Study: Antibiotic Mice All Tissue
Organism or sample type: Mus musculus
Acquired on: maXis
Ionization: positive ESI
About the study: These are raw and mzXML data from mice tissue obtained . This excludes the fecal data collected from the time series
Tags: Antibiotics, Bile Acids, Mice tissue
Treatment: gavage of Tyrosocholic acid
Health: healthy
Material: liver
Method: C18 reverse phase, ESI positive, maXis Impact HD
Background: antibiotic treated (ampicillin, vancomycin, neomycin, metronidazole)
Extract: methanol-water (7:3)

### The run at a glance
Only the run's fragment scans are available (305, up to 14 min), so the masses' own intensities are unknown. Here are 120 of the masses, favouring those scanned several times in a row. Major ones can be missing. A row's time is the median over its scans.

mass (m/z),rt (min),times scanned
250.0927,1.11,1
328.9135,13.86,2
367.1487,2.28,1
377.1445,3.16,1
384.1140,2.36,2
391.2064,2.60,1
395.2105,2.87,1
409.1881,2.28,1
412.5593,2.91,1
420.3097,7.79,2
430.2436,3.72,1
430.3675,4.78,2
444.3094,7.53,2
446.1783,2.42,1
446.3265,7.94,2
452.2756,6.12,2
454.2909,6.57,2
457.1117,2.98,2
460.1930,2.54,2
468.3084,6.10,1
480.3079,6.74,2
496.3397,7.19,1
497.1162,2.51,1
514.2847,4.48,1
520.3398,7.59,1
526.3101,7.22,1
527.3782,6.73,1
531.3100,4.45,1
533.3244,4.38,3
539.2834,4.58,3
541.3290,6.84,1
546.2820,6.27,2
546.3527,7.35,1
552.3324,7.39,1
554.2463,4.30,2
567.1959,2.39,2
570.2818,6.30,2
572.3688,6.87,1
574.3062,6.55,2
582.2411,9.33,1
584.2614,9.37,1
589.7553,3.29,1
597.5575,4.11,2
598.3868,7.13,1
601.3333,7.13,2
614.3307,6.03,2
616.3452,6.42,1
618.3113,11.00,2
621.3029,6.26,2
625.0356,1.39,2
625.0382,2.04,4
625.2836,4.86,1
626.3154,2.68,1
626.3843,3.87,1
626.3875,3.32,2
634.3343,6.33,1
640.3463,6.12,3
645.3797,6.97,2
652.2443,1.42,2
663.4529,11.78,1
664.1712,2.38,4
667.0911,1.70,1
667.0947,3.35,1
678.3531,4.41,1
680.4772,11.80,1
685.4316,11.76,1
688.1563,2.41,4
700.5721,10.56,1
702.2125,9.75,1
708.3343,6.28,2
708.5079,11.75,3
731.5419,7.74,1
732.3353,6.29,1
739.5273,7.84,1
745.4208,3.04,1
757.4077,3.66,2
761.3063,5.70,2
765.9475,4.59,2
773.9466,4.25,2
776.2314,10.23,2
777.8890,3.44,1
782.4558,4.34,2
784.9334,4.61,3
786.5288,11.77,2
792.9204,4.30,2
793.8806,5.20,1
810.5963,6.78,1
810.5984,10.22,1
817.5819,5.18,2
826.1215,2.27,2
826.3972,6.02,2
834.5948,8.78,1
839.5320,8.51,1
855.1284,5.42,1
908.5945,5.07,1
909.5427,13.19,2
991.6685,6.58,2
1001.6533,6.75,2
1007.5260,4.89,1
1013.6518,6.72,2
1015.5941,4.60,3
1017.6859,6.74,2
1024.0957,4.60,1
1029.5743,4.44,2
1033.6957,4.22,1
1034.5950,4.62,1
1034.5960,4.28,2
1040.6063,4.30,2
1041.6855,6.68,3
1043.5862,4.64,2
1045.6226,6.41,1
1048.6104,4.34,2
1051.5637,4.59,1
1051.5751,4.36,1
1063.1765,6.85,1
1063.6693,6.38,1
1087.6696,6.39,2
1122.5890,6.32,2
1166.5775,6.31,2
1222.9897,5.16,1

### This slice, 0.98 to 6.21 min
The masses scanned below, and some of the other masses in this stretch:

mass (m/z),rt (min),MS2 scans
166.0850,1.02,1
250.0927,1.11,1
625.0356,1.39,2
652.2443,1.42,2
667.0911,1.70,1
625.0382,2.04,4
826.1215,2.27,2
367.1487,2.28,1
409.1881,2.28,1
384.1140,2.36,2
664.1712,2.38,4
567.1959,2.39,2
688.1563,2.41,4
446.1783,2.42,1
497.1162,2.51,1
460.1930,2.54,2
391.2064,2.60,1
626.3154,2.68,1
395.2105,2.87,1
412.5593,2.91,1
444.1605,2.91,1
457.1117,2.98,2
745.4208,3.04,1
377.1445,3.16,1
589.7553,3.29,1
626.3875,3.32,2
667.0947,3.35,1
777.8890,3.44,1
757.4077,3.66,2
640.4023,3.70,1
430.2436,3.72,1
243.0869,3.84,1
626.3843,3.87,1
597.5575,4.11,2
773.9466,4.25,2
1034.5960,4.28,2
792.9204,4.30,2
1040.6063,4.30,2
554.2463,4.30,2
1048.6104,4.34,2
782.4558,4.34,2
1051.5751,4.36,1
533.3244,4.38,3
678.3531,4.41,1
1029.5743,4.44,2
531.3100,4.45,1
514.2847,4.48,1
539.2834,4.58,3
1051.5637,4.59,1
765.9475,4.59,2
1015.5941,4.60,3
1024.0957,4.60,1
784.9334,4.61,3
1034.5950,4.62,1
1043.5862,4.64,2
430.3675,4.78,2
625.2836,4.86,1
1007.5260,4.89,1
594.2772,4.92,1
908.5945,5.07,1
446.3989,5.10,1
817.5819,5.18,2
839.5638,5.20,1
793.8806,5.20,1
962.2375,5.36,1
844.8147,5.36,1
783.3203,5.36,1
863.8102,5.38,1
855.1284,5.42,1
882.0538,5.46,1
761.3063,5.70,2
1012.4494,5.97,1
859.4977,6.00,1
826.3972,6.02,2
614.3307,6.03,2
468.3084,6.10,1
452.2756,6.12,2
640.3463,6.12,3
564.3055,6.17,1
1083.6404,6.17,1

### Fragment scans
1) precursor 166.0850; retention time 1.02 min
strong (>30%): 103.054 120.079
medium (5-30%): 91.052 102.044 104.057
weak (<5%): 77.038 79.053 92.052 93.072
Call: Neutral formula C9H11NO2 ([M+H]+); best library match Phenylalanine, SMILES NC(Cc1ccccc1)C(=O)O. A positional isomer or stereoisomer could give the same spectrum. Compound class: Carboxylic acids and derivatives.
Fragment ions:
79.053 C6H7+
103.054 C8H7+
120.079 C8H10N+ phenylalanine immonium

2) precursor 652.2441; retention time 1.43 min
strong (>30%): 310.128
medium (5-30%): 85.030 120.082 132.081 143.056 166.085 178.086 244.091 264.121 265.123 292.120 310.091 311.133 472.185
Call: Likely formula C27H41NO17 ([M+H]+, ion C27H42NO17+). Estimated probability 0.94.
Fragment ions:
132.081 C9H10N+
166.085 C9H12NO2+
178.086 C10H12NO2+
264.121 C14H18NO4+
265.123 C18H17O2+
310.091 C14H16NO7+
310.128 C15H20NO6+

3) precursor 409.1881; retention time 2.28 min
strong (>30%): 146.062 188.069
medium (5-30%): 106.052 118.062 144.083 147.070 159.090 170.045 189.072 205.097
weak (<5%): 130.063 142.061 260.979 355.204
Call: Ion formula C22H25N4O4+; adduct and structure open. Estimated probability 0.99. Likely class: Indoles and derivatives.
Fragment ions:
142.061 C5H8N3O2+
159.090 C10H11N2+
170.045 C7H8NO4+
188.069 C11H10NO2+
205.097 C11H13N2O2+

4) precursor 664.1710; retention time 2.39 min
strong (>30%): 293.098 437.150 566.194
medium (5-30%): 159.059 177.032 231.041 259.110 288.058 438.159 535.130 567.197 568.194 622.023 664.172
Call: Losses from the precursor: H3PO4 to 566.194, C5H7NO3 to 535.130. No confident formula. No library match.

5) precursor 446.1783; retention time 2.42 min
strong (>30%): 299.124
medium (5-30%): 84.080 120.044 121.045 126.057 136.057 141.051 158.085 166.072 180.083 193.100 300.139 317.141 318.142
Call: Likely formula C19H23N7O6 ([M+H]+, ion C19H24N7O6+). Estimated probability 1.00. Likely class: Pteridines and derivatives.
Ranked candidates for C19H23N7O6 [M+H]+:
Tetrahydrofolic acid, Nc1nc2c(c(=O)[nH]1)NC(CNc1ccc(C(=O)NC(CCC(=O)O)C(=O)O)cc1)CN2 0.47
something else 0.53
Fragment ions:
84.080 C5H10N+
120.044 C7H6NO+
166.072 C6H8N5O+
300.139 C10H18N7O4+

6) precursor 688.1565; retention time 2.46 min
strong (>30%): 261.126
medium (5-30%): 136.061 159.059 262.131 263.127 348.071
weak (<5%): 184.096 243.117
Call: [M+H]+ of C21H35N7O13P2S: 3'-Dephosphocoenzyme A, CC(C)(COP(=O)(O)OP(=O)(O)OCC1OC(n2cnc3c(N)ncnc32)C(O)C1O)C(O)C(=O)NCCC(=O)NCCS. Estimated probability 0.97. Likely class: Purine nucleotides.
Ranked candidates for C21H35N7O13P2S [M+H]+:
3'-Dephosphocoenzyme A, CC(C)(COP(=O)(O)OP(=O)(O)OCC1OC(n2cnc3c(N)ncnc32)C(O)C1O)C(O)C(=O)NCCC(=O)NCCS 0.97
something else 0.03
Fragment ions:
159.059 C6H11N2OS+

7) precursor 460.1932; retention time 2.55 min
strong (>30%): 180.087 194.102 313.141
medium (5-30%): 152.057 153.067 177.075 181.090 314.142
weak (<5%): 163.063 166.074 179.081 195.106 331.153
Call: [M+H]+ of C20H25N7O6: 5-methyltetrahydrofolic acid, CN1c2c(nc(N)[nH]c2=O)NCC1CNc1ccc(C(=O)NC(CCC(=O)O)C(=O)O)cc1. Estimated probability 0.95. Likely class: Pteridines and derivatives.
Ranked candidates for C20H25N7O6 [M+H]+:
5-methyltetrahydrofolic acid, CN1c2c(nc(N)[nH]c2=O)NCC1CNc1ccc(C(=O)NC(CCC(=O)O)C(=O)O)cc1 0.95
something else 0.05
Fragment ions:
152.057 C5H6N5O+
177.075 C7H13O5+

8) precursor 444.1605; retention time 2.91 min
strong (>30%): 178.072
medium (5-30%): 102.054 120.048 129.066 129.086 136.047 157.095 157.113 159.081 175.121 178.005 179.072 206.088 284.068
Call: Best ion formula, uncertain: C19H22N7O6+. Estimated probability 0.70. Likely class: Carboxylic acids and derivatives.
Ranked candidates for C19H21N7O6 [M+H]+:
Dihydrofolic acid, Nc1nc(=O)c2c([nH]1)NCC(CNc1ccc(C(=O)NC(CCC(=O)O)C(=O)O)cc1)=N2 0.50
N=C1N=C(O)C2=NC(CNc3ccc(C(=O)NC(CCC(=O)O)C(=O)O)cc3)CNC2=N1 0.04
something else 0.46
Fragment ions:
102.054 C4H8NO2+
129.066 C5H9N2O2+
159.081 C11H11O+
175.121 C11H15N2+
178.072 C7H8N5O+
179.072 C13H9N+•
206.088 C5H12N5O4+

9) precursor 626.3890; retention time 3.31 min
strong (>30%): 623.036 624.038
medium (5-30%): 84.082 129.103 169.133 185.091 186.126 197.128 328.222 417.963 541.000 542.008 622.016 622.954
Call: Best ion formula, uncertain: C29H52N7O8+. This scan alone may not settle the call. Some main peaks are unassigned, so the spectrum may be mixed.

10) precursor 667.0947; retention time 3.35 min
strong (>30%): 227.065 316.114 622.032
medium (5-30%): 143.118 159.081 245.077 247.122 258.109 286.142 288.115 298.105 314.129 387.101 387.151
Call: By mass alone: 143.118 C7H15N2O+. No confident formula. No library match.

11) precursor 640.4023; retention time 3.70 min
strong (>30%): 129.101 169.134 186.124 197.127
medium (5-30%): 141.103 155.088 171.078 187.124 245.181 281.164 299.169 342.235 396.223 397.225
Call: Likely formula C30H53N7O8 ([M+H]+, ion C30H54N7O8+). Estimated probability 0.87. Likely class: Polypeptides.
Fragment ions:
129.101 C6H13N2O+
169.134 C9H17N2O+
171.078 C10H9N3+•
186.124 C8H16N3O2+
197.127 C10H17N2O2+
281.164 C18H21N2O+
396.223 C18H30N5O5+

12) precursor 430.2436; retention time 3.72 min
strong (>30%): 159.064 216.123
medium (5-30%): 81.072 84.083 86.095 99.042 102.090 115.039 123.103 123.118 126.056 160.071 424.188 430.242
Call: Best ion formula, uncertain: C21H36NO8+. This scan alone may not settle the call. Estimated probability 0.72.
Ranked candidates for C21H35NO8 [M+H]+:
COC(=O)CCC(=O)OCCN1C(C)(C)CC(OC(=O)CCC(=O)OC)CC1(C)C 0.27
CC1(C)CC(OC(=O)CCCC(=O)O)CC(C)(C)N1CCOC(=O)CCCC(=O)O (in silico) 0.03
something else 0.70
Fragment ions:
86.095 C5H12N+
115.039 C5H7O3+
159.064 C7H11O4+
216.123 C10H18NO4+
430.242 C21H36NO8+ (precursor)

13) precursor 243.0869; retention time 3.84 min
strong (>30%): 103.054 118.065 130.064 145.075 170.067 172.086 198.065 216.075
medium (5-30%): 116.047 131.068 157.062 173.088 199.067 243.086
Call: Tentative: lumichrome (C12H10N4O2, [M+H]+), Cc1cc2nc3[nH]c(=O)[nH]c(=O)c3nc2cc1C, or a close isomer. Compound class: Organoheterocyclic compounds / Pteridines and derivatives.
Fragment ions:
103.054 C8H7+
118.065 C8H8N+
130.064 C9H8N+
145.075 C9H9N2+
157.062 C9H7N3+•
172.086 C10H10N3+
198.065 C11H8N3O+
216.075 C11H10N3O2+
243.086 C12H11N4O2+ (precursor)

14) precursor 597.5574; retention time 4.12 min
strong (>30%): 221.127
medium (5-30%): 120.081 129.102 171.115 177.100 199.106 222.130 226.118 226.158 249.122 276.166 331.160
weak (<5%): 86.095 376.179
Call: By mass alone: 120.081 C8H10N+. Possible markers: 120.081 (phenylalanine immonium). Tentative formulas, best first: C36H73N2O4+, score 0.35. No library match.

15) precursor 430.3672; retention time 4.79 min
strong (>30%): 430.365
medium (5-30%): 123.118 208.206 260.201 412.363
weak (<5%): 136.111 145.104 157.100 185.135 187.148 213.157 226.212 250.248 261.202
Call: Best ion formula, uncertain: C28H48NO2+.

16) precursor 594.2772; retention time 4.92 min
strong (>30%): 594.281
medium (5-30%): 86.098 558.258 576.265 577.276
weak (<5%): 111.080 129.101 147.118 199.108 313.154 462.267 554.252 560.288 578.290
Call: Losses from the precursor: H2O to 576.265, H2S to 560.288. No confident formula. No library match.

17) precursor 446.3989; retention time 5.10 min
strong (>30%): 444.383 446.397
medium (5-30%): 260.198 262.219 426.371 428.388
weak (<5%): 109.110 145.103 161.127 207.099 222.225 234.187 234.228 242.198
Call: Ion formula C29H52NO2+; adduct and structure open.

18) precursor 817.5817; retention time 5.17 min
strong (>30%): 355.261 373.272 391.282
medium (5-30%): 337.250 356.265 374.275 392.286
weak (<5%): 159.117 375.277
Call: Ion formula C48H81O10+; adduct and structure open. Estimated probability 1.00. Likely class: Steroids and steroid derivatives.
Fragment ions:
337.250 C24H33O+
355.261 C24H35O2+
373.272 C24H37O3+
391.282 C24H39O4+

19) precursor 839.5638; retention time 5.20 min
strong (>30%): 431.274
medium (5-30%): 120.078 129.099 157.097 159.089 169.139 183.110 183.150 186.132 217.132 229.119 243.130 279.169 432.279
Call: Ion formula C48H80NaO10+; adduct and structure open. Another ion of the same compound would help confirm this. Estimated probability 0.96.
Fragment ions:
229.119 C13H18NaO2+
279.169 C18H24NaO+

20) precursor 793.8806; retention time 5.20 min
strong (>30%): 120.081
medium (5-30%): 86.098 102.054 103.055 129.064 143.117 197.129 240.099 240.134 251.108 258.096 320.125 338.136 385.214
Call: By mass alone: 120.081 C8H10N+, 102.054 C4H8NO2+. Possible markers: 120.081 (phenylalanine immonium). No confident formula. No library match.

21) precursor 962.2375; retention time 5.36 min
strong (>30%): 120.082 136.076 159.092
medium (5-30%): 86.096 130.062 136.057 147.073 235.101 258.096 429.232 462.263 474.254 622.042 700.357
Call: By mass alone: 136.076 C8H10NO+, 86.096 C5H12N+. Possible markers: 136.076 (tyrosine immonium), 86.096 (leucine or isoleucine immonium). No confident formula. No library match.

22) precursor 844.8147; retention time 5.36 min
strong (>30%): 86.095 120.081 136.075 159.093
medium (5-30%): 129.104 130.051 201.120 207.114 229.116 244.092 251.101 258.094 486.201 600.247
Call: By mass alone: 120.081 C8H10N+, 86.095 C5H12N+. Possible markers: 120.081 (phenylalanine immonium), 86.095 (leucine or isoleucine immonium). No confident formula. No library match.

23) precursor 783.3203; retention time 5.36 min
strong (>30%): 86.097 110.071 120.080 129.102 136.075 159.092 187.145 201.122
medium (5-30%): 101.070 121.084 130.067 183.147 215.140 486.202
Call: By mass alone: 136.075 C8H10NO+, 129.102 C6H13N2O+, 120.080 C8H10N+, 101.070 C4H9N2O+, 86.097 C5H12N+. Possible markers: 136.075 (tyrosine immonium), 120.080 (phenylalanine immonium), 86.097 (leucine or isoleucine immonium). No confident formula. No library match.

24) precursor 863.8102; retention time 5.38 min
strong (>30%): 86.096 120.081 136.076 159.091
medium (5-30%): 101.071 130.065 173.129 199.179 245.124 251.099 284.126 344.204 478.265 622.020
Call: By mass alone: 159.091 C10H11N2+, 136.076 C8H10NO+, 130.065 C9H8N+, 101.071 C4H9N2O+, 86.096 C5H12N+. Possible markers: 159.091 (tryptophan immonium), 136.076 (tyrosine immonium), 130.065 (indole methylene). No confident formula. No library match.

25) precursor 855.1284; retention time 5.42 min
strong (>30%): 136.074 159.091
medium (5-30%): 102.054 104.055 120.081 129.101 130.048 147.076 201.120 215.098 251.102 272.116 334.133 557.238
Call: By mass alone: 159.091 C10H11N2+, 120.081 C8H10N+, 102.054 C4H8NO2+. Possible markers: 159.091 (tryptophan immonium), 120.081 (phenylalanine immonium). No confident formula. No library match.

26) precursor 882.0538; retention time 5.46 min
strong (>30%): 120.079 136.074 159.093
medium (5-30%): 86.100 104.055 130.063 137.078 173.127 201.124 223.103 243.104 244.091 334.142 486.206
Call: No confident formula. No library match.

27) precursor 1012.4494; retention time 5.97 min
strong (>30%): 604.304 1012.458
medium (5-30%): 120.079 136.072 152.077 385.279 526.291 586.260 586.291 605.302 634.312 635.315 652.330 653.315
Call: No confident formula. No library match.

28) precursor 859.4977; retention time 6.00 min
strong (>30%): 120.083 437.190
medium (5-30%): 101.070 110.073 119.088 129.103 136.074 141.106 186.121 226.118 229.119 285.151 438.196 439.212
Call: By mass alone: 129.103 C6H13N2O+, 101.070 C4H9N2O+. No confident formula. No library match.

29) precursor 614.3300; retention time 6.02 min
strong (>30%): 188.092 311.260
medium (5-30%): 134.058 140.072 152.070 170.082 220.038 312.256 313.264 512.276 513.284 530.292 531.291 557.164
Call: Best ion formula, uncertain: C27H53NO12P+. Estimated probability 0.59.
Ranked candidates for C27H52NO12P [M+H]+:
CCCCCCC=CCCCCCCCC(=O)OCC(O)COP(=O)(O)OCCNCC1(O)OCC(O)C(O)C1O (in silico) 0.09
CCCCCCC=CCCCCCCCC(=O)OC(CO)COP(=O)(O)OCCNCC1(O)OCC(O)C(O)C1O (in silico) 0.04
something else 0.87
Fragment ions:
152.070 C8H10NO2+
188.092 C8H14NO4+
311.260 C22H33N+•
512.276 C26H43NO7P+
513.284 C26H44NO7P+•
531.291 C23H48O11P+

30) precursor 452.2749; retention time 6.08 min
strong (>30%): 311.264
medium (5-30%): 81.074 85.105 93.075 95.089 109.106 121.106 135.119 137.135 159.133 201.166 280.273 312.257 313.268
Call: Best ion formula, uncertain: C21H43NO7P+.

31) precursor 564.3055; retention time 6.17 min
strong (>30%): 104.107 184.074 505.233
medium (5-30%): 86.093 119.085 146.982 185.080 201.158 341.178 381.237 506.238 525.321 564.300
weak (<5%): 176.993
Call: Ion formula C28H48NNaO7P+; adduct and structure open. Estimated probability 0.99. Likely class: Glycerophospholipids.
Fragment ions:
104.107 C5H14NO+
119.085 C9H11+
505.233 C25H39NaO7P+
564.300 C28H48NNaO7P+ (precursor)

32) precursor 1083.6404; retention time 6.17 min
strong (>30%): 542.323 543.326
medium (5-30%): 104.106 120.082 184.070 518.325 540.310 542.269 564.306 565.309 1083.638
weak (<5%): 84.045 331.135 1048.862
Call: Best ion formula, uncertain: C56H97N2O14P2+. Some main peaks are unassigned, so the spectrum may be mixed.

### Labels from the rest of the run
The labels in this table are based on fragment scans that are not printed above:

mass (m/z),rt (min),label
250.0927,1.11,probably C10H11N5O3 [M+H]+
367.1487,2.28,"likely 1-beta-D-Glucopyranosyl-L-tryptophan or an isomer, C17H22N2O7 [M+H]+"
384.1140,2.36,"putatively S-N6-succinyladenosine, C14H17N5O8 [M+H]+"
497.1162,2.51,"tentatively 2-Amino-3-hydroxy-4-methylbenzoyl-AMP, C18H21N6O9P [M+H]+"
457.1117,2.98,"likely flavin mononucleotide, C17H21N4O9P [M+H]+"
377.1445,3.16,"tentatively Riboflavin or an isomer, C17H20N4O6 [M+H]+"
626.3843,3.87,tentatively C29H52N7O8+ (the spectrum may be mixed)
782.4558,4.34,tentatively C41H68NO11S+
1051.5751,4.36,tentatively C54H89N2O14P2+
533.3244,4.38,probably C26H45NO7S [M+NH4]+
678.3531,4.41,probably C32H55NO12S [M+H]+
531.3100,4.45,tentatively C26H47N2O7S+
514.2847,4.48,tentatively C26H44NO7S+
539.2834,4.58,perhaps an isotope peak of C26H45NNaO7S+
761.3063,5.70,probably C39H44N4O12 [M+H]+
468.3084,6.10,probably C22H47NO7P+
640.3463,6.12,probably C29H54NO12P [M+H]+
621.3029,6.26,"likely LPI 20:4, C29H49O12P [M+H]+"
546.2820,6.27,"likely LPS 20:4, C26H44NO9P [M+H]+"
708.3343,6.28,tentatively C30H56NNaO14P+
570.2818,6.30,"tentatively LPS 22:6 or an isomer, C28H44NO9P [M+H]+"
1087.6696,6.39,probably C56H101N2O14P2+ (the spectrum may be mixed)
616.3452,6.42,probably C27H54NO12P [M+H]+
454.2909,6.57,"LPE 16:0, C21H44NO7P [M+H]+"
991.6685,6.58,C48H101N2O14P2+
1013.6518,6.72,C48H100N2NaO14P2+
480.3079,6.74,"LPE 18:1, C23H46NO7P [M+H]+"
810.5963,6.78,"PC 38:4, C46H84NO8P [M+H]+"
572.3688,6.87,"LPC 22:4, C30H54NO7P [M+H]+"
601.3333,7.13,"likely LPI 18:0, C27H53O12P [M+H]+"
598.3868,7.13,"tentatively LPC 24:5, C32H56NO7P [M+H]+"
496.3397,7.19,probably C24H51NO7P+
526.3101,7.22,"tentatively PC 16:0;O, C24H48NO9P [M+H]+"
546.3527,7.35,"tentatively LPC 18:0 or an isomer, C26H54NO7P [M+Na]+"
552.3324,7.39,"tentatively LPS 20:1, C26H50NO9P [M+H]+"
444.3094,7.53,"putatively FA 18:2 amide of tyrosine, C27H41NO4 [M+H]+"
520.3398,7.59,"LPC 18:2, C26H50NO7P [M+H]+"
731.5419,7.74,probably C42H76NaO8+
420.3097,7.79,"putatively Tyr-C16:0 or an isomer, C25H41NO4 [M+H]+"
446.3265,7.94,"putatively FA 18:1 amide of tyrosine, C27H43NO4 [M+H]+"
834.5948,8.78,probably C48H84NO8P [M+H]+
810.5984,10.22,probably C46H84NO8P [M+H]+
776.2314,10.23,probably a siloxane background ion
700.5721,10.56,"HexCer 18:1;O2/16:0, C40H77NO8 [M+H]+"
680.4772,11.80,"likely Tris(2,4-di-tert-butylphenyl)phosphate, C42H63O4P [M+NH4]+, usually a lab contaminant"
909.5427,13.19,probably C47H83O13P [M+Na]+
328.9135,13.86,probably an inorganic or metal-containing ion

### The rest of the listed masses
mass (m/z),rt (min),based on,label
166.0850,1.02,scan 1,"putatively Phenylalanine, C9H11NO2 [M+H]+"
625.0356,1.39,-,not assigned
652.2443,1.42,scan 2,probably C27H41NO17 [M+H]+
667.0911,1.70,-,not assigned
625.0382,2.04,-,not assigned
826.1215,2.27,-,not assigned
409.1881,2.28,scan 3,C22H25N4O4+
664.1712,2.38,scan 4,not assigned
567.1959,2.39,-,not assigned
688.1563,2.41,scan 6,"3'-Dephosphocoenzyme A, C21H35N7O13P2S [M+H]+"
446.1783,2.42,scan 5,probably C19H23N7O6 [M+H]+
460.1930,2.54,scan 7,"5-methyltetrahydrofolic acid, C20H25N7O6 [M+H]+"
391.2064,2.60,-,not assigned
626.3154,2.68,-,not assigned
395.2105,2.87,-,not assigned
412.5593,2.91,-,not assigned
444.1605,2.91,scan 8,tentatively C19H22N7O6+
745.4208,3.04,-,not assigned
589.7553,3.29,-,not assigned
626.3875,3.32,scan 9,tentatively C29H52N7O8+ (the spectrum may be mixed)
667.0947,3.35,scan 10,not assigned
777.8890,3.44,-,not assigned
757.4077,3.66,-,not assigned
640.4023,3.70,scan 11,probably C30H53N7O8 [M+H]+
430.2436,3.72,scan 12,tentatively C21H36NO8+
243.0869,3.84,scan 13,"tentatively lumichrome or an isomer, C12H10N4O2 [M+H]+"
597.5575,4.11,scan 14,not assigned
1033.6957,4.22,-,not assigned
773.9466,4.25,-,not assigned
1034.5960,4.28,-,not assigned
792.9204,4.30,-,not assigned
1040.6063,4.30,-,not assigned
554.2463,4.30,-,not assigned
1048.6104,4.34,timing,probably [2M+NH4]+ of the molecule that gives 533.3244 (C26H45NO7S)
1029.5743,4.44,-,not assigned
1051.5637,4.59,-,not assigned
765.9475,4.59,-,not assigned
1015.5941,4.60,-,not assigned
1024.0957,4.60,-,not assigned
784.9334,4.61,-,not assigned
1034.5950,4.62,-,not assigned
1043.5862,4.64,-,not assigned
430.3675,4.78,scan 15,tentatively C28H48NO2+
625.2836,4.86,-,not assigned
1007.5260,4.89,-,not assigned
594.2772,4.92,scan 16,not assigned
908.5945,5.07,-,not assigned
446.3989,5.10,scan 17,probably C29H52NO2+
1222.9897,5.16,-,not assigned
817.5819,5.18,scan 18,C48H81O10+
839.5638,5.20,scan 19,probably C48H80NaO10+
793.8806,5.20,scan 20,not assigned
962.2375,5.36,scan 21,not assigned
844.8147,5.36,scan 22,not assigned
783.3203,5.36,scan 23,not assigned
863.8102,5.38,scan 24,not assigned
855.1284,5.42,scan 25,not assigned
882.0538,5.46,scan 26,not assigned
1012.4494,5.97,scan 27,not assigned
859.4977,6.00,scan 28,not assigned
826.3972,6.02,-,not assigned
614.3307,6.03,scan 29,tentatively C27H53NO12P+
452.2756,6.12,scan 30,tentatively C21H43NO7P+
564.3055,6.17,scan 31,C28H48NNaO7P+
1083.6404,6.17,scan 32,tentatively C56H97N2O14P2+ (the spectrum may be mixed)
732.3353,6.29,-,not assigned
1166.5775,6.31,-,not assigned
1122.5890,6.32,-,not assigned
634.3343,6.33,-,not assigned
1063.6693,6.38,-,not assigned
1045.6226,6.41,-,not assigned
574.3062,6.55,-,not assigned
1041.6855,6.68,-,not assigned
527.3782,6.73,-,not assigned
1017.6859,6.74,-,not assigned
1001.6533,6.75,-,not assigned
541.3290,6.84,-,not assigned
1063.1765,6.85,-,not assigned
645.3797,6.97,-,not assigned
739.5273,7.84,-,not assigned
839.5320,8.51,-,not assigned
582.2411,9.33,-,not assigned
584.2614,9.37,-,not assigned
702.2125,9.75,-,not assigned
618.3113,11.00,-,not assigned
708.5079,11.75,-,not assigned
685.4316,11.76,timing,"probably [M+Na]+ of the molecule that gives 680.4772 (likely Tris(2,4-di-tert-butylphenyl)phosphate), usually a lab contaminant"
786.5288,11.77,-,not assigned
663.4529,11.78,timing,"probably [M+H]+ of the molecule that gives 680.4772 (likely Tris(2,4-di-tert-butylphenyl)phosphate), usually a lab contaminant"

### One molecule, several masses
- At 4.38 min, 2 masses probably come from one molecule, C26H45NO7S: 533.3244 [M+NH4]+ and 1048.6104 [2M+NH4]+.
- At 11.80 min, 3 masses probably come from one molecule, likely Tris(2,4-di-tert-butylphenyl)phosphate (C42H63O4P), usually a lab contaminant: 680.4772 [M+NH4]+, 663.4529 [M+H]+ and 685.4316 [M+Na]+.